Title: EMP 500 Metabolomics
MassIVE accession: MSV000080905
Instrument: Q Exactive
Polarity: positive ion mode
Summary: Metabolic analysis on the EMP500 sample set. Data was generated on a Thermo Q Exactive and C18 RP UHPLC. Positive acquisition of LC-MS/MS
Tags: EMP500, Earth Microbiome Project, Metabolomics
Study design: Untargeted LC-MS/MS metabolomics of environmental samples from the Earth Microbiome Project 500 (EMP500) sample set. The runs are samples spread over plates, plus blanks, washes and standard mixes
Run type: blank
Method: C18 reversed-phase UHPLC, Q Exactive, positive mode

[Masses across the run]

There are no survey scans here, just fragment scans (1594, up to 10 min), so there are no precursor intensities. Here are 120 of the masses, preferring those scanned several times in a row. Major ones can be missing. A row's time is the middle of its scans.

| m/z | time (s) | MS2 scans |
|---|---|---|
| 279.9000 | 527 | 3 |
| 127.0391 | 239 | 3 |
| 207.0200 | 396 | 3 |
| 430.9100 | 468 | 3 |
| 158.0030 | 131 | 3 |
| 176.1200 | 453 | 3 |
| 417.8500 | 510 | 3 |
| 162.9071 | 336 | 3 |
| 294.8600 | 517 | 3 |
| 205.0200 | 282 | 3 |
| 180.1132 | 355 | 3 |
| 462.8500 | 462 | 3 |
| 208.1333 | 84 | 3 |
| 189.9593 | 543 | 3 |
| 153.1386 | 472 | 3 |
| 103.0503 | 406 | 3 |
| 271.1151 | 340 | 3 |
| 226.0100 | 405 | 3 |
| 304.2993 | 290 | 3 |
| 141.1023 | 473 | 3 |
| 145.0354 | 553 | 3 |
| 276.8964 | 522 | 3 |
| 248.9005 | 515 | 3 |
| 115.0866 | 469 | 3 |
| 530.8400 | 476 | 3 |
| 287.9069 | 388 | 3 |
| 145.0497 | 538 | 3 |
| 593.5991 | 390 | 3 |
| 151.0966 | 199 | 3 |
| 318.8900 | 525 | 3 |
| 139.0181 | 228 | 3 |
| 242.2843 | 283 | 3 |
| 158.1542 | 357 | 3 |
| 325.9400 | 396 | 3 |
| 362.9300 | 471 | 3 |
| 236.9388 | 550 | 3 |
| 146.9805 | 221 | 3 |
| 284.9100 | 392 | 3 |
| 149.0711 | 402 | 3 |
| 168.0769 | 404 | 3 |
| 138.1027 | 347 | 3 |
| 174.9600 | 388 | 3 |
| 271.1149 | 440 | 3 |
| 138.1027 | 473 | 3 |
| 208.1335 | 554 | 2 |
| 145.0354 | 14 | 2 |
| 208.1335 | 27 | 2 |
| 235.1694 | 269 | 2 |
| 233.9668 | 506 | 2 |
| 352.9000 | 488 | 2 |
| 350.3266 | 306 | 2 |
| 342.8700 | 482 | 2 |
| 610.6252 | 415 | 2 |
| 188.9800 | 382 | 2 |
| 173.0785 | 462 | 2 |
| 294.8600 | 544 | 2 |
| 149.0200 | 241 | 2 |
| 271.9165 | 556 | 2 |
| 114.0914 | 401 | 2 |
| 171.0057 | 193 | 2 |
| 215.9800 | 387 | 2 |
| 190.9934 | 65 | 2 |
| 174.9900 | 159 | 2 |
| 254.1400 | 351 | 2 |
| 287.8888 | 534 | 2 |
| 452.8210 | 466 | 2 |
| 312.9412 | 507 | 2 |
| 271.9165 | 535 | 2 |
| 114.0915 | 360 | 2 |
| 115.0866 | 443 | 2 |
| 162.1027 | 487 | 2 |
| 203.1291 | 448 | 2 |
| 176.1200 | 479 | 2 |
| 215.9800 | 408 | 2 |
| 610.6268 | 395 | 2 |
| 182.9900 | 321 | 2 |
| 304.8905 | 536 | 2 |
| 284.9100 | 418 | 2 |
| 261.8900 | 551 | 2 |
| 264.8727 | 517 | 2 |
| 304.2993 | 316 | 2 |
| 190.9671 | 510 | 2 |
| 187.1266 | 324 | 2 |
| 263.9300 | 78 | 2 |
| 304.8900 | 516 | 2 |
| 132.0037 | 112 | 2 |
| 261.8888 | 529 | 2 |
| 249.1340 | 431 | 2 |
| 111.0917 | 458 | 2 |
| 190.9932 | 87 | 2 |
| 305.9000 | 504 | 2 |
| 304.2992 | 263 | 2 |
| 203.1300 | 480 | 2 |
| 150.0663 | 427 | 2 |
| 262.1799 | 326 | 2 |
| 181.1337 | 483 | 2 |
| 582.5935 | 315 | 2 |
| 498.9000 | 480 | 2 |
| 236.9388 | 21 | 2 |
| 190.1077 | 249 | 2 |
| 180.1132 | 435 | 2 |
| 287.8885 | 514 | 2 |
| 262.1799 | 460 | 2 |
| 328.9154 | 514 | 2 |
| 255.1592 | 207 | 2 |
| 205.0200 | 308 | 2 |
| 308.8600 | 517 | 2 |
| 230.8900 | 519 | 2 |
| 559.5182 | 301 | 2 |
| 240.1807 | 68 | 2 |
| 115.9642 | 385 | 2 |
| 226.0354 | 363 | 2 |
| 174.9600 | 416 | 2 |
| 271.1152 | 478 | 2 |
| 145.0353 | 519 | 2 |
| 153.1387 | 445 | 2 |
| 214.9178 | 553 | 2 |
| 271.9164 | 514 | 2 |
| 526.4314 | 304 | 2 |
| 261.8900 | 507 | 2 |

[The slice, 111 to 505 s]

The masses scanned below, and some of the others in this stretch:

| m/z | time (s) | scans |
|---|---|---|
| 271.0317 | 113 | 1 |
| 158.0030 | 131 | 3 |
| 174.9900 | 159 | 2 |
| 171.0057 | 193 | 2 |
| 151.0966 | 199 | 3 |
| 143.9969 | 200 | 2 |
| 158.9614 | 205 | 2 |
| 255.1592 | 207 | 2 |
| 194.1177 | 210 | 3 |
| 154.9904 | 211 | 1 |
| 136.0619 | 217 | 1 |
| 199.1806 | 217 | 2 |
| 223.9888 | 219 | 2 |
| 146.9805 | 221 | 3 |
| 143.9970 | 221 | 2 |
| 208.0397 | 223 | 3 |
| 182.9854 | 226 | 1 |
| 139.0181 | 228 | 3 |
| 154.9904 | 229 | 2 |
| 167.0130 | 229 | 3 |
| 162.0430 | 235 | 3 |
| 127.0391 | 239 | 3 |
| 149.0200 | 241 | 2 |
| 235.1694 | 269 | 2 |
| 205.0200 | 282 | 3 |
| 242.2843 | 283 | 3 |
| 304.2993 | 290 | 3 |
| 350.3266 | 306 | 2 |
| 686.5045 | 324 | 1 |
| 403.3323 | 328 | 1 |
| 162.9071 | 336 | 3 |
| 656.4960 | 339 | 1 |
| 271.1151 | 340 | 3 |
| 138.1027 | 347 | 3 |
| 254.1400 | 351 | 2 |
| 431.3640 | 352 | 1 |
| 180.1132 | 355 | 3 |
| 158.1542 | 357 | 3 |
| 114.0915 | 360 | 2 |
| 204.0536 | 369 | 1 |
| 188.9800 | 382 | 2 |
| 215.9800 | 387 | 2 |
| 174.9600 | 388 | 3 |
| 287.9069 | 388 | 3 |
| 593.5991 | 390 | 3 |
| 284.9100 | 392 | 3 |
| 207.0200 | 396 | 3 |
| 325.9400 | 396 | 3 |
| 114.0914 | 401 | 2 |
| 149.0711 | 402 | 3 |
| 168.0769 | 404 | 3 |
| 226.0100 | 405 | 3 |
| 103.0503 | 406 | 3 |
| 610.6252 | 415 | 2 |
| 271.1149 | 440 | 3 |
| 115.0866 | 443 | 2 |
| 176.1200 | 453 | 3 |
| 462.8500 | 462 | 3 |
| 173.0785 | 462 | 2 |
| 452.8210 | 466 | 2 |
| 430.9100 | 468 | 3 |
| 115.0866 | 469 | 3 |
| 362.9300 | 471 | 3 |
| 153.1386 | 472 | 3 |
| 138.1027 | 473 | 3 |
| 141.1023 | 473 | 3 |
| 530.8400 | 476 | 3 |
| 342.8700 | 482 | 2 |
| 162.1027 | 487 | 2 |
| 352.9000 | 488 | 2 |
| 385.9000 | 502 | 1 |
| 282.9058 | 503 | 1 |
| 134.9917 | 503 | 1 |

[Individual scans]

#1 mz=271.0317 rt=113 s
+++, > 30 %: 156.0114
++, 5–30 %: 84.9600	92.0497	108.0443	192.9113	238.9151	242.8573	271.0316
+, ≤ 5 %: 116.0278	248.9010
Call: [M+H]+ of C9H10N4O2S2. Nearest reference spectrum sulfamethizole, Cc1nnc(NS(=O)(=O)c2ccc(N)cc2)s1; the fit is partial, so an isomer is as likely. Belongs to Benzene and substituted derivatives.
Assigned peaks:
  271.0316 = C9H11N4O2S2+ (precursor)
  156.0114 = C6H6NO2S+
  116.0278 = C3H6N3S+
  108.0443 = C6H6NO+
  92.0497 = C6H6N+

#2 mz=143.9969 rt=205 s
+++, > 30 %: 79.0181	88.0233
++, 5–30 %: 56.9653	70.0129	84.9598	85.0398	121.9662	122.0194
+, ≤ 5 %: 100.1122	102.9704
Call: No confident match or formula.

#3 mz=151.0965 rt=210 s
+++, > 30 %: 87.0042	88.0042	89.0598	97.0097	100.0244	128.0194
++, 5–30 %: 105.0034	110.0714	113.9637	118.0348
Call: Composition C6H15O4+; not identified further. Much of the strong signal is not assigned to this ion.

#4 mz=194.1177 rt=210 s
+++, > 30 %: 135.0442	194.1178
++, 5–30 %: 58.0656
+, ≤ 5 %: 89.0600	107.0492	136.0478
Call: Ion C11H16NO2+, likely [M]+ of C11H16NO2; structure open.
Chance of each structure for C11H16NO2 [M]+:
  (4-carboxyphenyl)methyl-trimethylazanium, C[N+](C)(C)Cc1ccc(C(=O)O)cc1 (57%)
  (3-carboxyphenyl)methyl-trimethylazanium, C[N+](C)(C)Cc1cccc(C(=O)O)c1 (6%)
  other (37%)
Assigned peaks:
  194.1178 = C11H16NO2+ (precursor)
  135.0442 = C8H7O2+ (loss of C3H9N)
  107.0492 = C7H7O+ (loss of C4H9NO)
  58.0656 = C3H8N+

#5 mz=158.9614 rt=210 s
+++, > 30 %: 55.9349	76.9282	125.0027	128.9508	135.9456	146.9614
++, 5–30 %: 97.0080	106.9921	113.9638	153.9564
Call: Reads as salt cluster ion.

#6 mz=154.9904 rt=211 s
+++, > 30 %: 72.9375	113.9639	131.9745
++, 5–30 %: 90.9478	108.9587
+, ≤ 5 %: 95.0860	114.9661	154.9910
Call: Reads as inorganic or metal-containing ion.

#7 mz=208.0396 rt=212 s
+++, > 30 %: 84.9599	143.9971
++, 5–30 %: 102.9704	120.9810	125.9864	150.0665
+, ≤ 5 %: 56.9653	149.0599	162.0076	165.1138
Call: Probably not a sample metabolite as such: calcium adduct ion, CaC7H10N3O2+.

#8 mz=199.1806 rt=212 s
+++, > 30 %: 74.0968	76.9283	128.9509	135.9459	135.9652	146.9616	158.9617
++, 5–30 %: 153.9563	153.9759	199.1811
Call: Ion formula probably C11H23N2O+. Much of the strong signal is not assigned to this ion.

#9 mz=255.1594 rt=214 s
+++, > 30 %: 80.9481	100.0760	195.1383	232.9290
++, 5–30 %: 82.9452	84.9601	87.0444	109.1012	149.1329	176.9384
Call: Ion formula probably C14H23O4+. This scan alone may not settle the call.

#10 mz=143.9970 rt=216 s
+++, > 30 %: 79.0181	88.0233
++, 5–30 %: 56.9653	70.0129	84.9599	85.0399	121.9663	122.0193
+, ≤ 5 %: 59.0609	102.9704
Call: No confident match or formula.

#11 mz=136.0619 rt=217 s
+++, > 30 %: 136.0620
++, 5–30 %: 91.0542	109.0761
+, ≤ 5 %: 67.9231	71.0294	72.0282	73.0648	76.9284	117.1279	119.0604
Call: Ion formula probably C5H6N5+.

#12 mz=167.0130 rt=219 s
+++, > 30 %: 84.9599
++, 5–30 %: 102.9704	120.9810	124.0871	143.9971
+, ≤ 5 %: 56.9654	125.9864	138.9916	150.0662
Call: Reads as inorganic or metal-containing ion.

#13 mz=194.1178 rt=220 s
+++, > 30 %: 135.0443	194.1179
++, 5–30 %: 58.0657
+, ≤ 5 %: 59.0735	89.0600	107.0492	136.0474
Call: Ion C11H16NO2+, likely [M]+ of C11H16NO2; structure open.
Chance of each structure for C11H16NO2 [M]+:
  (4-carboxyphenyl)methyl-trimethylazanium, C[N+](C)(C)Cc1ccc(C(=O)O)cc1 (57%)
  (3-carboxyphenyl)methyl-trimethylazanium, C[N+](C)(C)Cc1cccc(C(=O)O)c1 (6%)
  other (37%)
Assigned peaks:
  194.1179 = C11H16NO2+ (precursor)
  135.0443 = C8H7O2+ (loss of C3H9N)
  58.0657 = C3H8N+

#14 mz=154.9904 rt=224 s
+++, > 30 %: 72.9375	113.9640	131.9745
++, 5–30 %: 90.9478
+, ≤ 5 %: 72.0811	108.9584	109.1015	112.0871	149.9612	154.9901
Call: Reads as inorganic or metal-containing ion.

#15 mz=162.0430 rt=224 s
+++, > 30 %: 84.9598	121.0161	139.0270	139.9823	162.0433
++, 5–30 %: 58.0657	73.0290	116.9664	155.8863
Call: Unknown.

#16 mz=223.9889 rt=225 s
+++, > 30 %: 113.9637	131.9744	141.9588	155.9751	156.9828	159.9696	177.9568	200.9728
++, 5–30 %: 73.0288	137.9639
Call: Reads as inorganic or metal-containing ion.

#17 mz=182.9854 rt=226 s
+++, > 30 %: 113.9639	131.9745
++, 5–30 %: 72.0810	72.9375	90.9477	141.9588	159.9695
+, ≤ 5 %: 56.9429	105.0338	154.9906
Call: Reads as inorganic or metal-containing ion.

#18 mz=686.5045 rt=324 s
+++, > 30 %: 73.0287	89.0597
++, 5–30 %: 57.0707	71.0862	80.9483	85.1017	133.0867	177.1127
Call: Ion C34H72NO12+, likely [M+NH4]+ of C34H68O12; structure open. Likely class: Carboxylic acids and derivatives.
Chance of each structure for C34H68O12 [M+NH4]+:
  CCCCCCCCCCCCCOCCOCCOCCOCCOCCOCCOCCOCCOCCOCCC(=O)O (17%)
  CCCCCCCCCCCCCOCCOCCOCCOCCOCCOCCOCCOCCOCCOCCOC=O (in silico) (12%)
  other (71%)
Assigned peaks:
  177.1127 = C8H17O4+
  133.0867 = C6H13O3+
  89.0597 = C4H9O2+
  85.1017 = C6H13+
  73.0287 = C3H5O2+
  71.0862 = C5H11+
  57.0707 = C4H9+

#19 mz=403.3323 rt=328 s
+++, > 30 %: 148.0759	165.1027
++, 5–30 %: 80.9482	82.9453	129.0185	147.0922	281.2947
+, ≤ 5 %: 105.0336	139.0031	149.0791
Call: Ion C25H43N2O2+, likely [M+H]+ of C25H42N2O2; structure open. Likely class: Benzene and substituted derivatives.
Assigned peaks:
  281.2947 = C18H37N2+
  165.1027 = C9H13N2O+
  148.0759 = C9H10NO+
  147.0922 = C9H11N2+
  105.0336 = C7H5O+

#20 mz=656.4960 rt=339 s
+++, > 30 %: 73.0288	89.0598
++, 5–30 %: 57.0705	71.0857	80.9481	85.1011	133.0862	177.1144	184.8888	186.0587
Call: Ion C33H70NO11+, likely [M+NH4]+ of C33H66O11; structure open.
Chance of each structure for C33H66O11 [M+NH4]+:
  CCCCCCCCCCCCCOCCOCCOCCOCCOCCOCCOCCOCCOCCC(=O)OC (5%)
  CCCCCCCCCCCCCOCCOCCOCCOCCOCCOCCOCCOCCOCCOC(C)=O (5%)
  CCCCCCCCCCOCCOCCOCCOCCOCCOCCOCCOCCOCCC(=O)OC(C)(C)C (3%)
  other (87%)
Assigned peaks:
  133.0862 = C6H13O3+
  89.0598 = C4H9O2+
  85.1011 = C6H13+
  73.0288 = C3H5O2+
  71.0857 = C5H11+
  57.0705 = C4H9+

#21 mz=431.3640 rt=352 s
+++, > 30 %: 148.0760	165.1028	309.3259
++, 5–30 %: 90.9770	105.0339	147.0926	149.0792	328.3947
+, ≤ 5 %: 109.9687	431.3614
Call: Ion C27H47N2O2+, likely [M+H]+ of C27H46N2O2; structure open. Likely class: Benzene and substituted derivatives.
Assigned peaks:
  431.3614 = C27H47N2O2+ (precursor)
  309.3259 = C20H41N2+
  165.1028 = C9H13N2O+
  148.0760 = C9H10NO+
  147.0926 = C9H11N2+
  105.0339 = C7H5O+

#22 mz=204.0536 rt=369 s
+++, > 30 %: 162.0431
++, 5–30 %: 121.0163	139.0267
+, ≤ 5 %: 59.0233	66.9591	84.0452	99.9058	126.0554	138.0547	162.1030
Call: Composition C8H11KN3O+; not identified further. This ion alone may not settle the call.
Assigned peaks:
  162.0431 = C6H9KN3+ (loss of C2H2O)
  139.0267 = C4H8KN2O+ (loss of C4H3N)
  121.0163 = C4H6KN2+ (loss of C4H5NO)

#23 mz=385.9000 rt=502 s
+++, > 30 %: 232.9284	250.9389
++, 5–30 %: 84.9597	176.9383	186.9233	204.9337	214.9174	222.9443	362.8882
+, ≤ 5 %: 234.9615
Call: Reads as inorganic or metal-containing ion.

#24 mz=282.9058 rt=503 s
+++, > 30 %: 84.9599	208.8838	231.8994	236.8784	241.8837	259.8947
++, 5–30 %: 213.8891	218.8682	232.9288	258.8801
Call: Reads as inorganic or metal-containing ion.

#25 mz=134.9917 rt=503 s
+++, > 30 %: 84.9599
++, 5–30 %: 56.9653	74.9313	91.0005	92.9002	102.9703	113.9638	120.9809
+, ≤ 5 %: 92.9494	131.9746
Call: Reads as inorganic or metal-containing ion.

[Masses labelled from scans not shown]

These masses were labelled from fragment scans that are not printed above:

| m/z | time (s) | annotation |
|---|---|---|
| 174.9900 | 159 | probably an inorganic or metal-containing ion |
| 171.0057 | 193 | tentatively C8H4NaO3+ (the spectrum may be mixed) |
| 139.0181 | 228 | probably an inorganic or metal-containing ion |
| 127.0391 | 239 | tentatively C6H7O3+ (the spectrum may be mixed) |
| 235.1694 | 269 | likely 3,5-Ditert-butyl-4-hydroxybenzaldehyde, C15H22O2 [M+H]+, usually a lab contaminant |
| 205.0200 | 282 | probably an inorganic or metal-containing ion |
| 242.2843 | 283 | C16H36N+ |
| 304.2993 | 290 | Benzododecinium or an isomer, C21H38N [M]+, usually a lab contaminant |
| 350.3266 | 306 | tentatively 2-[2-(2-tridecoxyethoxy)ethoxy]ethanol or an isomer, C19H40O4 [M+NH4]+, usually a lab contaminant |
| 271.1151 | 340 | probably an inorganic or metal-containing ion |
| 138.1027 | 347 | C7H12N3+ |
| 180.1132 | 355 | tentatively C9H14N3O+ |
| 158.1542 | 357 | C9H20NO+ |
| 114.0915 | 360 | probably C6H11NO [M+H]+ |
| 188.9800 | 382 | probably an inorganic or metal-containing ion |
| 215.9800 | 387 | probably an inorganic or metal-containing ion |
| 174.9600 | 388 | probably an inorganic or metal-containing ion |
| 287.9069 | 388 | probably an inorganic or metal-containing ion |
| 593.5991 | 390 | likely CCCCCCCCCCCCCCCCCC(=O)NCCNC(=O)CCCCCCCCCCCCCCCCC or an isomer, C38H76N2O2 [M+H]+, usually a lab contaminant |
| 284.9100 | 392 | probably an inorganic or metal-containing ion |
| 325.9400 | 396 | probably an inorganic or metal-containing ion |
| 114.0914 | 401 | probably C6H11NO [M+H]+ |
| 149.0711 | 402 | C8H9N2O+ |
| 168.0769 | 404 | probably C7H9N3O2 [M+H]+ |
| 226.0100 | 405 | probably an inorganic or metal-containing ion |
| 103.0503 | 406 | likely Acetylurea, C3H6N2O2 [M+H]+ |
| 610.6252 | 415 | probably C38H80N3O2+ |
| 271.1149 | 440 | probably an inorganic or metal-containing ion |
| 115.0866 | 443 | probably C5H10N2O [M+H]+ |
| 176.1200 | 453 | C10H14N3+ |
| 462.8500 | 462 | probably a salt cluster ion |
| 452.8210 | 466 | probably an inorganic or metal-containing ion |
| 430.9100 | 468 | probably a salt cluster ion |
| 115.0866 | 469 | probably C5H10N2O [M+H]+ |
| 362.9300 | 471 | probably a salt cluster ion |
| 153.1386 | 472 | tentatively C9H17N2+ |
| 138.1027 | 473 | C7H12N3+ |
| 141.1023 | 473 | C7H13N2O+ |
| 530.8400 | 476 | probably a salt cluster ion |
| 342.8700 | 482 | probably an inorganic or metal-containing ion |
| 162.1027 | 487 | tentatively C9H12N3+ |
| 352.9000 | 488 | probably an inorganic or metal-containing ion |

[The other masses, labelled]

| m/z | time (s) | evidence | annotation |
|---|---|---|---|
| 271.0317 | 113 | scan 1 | tentatively sulfamethizole or an isomer, C9H10N4O2S2 [M+H]+, often an added standard |
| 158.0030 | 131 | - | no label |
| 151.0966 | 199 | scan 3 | probably C6H15O4+ (the spectrum may be mixed) |
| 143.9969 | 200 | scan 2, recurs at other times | no label (perhaps background, or a peak's tail) |
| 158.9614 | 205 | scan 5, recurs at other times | probably a salt cluster ion (perhaps background, or a peak's tail) |
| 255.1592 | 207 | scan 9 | tentatively C14H23O4+ |
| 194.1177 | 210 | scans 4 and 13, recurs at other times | probably C11H16NO2 [M]+ (perhaps background, or a peak's tail) |
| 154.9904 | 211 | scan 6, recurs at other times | probably an inorganic or metal-containing ion (perhaps background, or a peak's tail) |
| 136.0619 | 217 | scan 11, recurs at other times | tentatively C5H6N5+ (perhaps background, or a peak's tail) |
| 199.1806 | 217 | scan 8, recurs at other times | tentatively C11H23N2O+ (the spectrum may be mixed) (perhaps background, or a peak's tail) |
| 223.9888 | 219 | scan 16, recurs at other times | probably an inorganic or metal-containing ion (perhaps background, or a peak's tail) |
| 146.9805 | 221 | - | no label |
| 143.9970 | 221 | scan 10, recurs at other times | no label (perhaps background, or a peak's tail) |
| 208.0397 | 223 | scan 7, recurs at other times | probably a calcium adduct ion (perhaps background, or a peak's tail) |
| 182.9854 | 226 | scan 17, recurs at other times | probably an inorganic or metal-containing ion (perhaps background, or a peak's tail) |
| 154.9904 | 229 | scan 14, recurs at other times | probably an inorganic or metal-containing ion (perhaps background, or a peak's tail) |
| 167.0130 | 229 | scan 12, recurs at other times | probably an inorganic or metal-containing ion (perhaps background, or a peak's tail) |
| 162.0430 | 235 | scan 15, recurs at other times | no label (perhaps background, or a peak's tail) |
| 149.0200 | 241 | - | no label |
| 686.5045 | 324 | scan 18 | probably C34H68O12 [M+NH4]+ |
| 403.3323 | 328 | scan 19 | probably C25H42N2O2 [M+H]+ |
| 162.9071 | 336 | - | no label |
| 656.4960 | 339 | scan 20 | probably C33H66O11 [M+NH4]+, in a PEG-type series, so probably a contaminant |
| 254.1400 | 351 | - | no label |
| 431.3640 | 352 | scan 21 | probably C27H46N2O2 [M+H]+ |
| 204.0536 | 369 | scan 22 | probably C8H11KN3O+ |
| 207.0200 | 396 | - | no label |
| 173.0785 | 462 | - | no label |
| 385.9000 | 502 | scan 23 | probably an inorganic or metal-containing ion |
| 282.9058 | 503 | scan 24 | probably an inorganic or metal-containing ion |
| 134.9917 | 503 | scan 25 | probably an inorganic or metal-containing ion |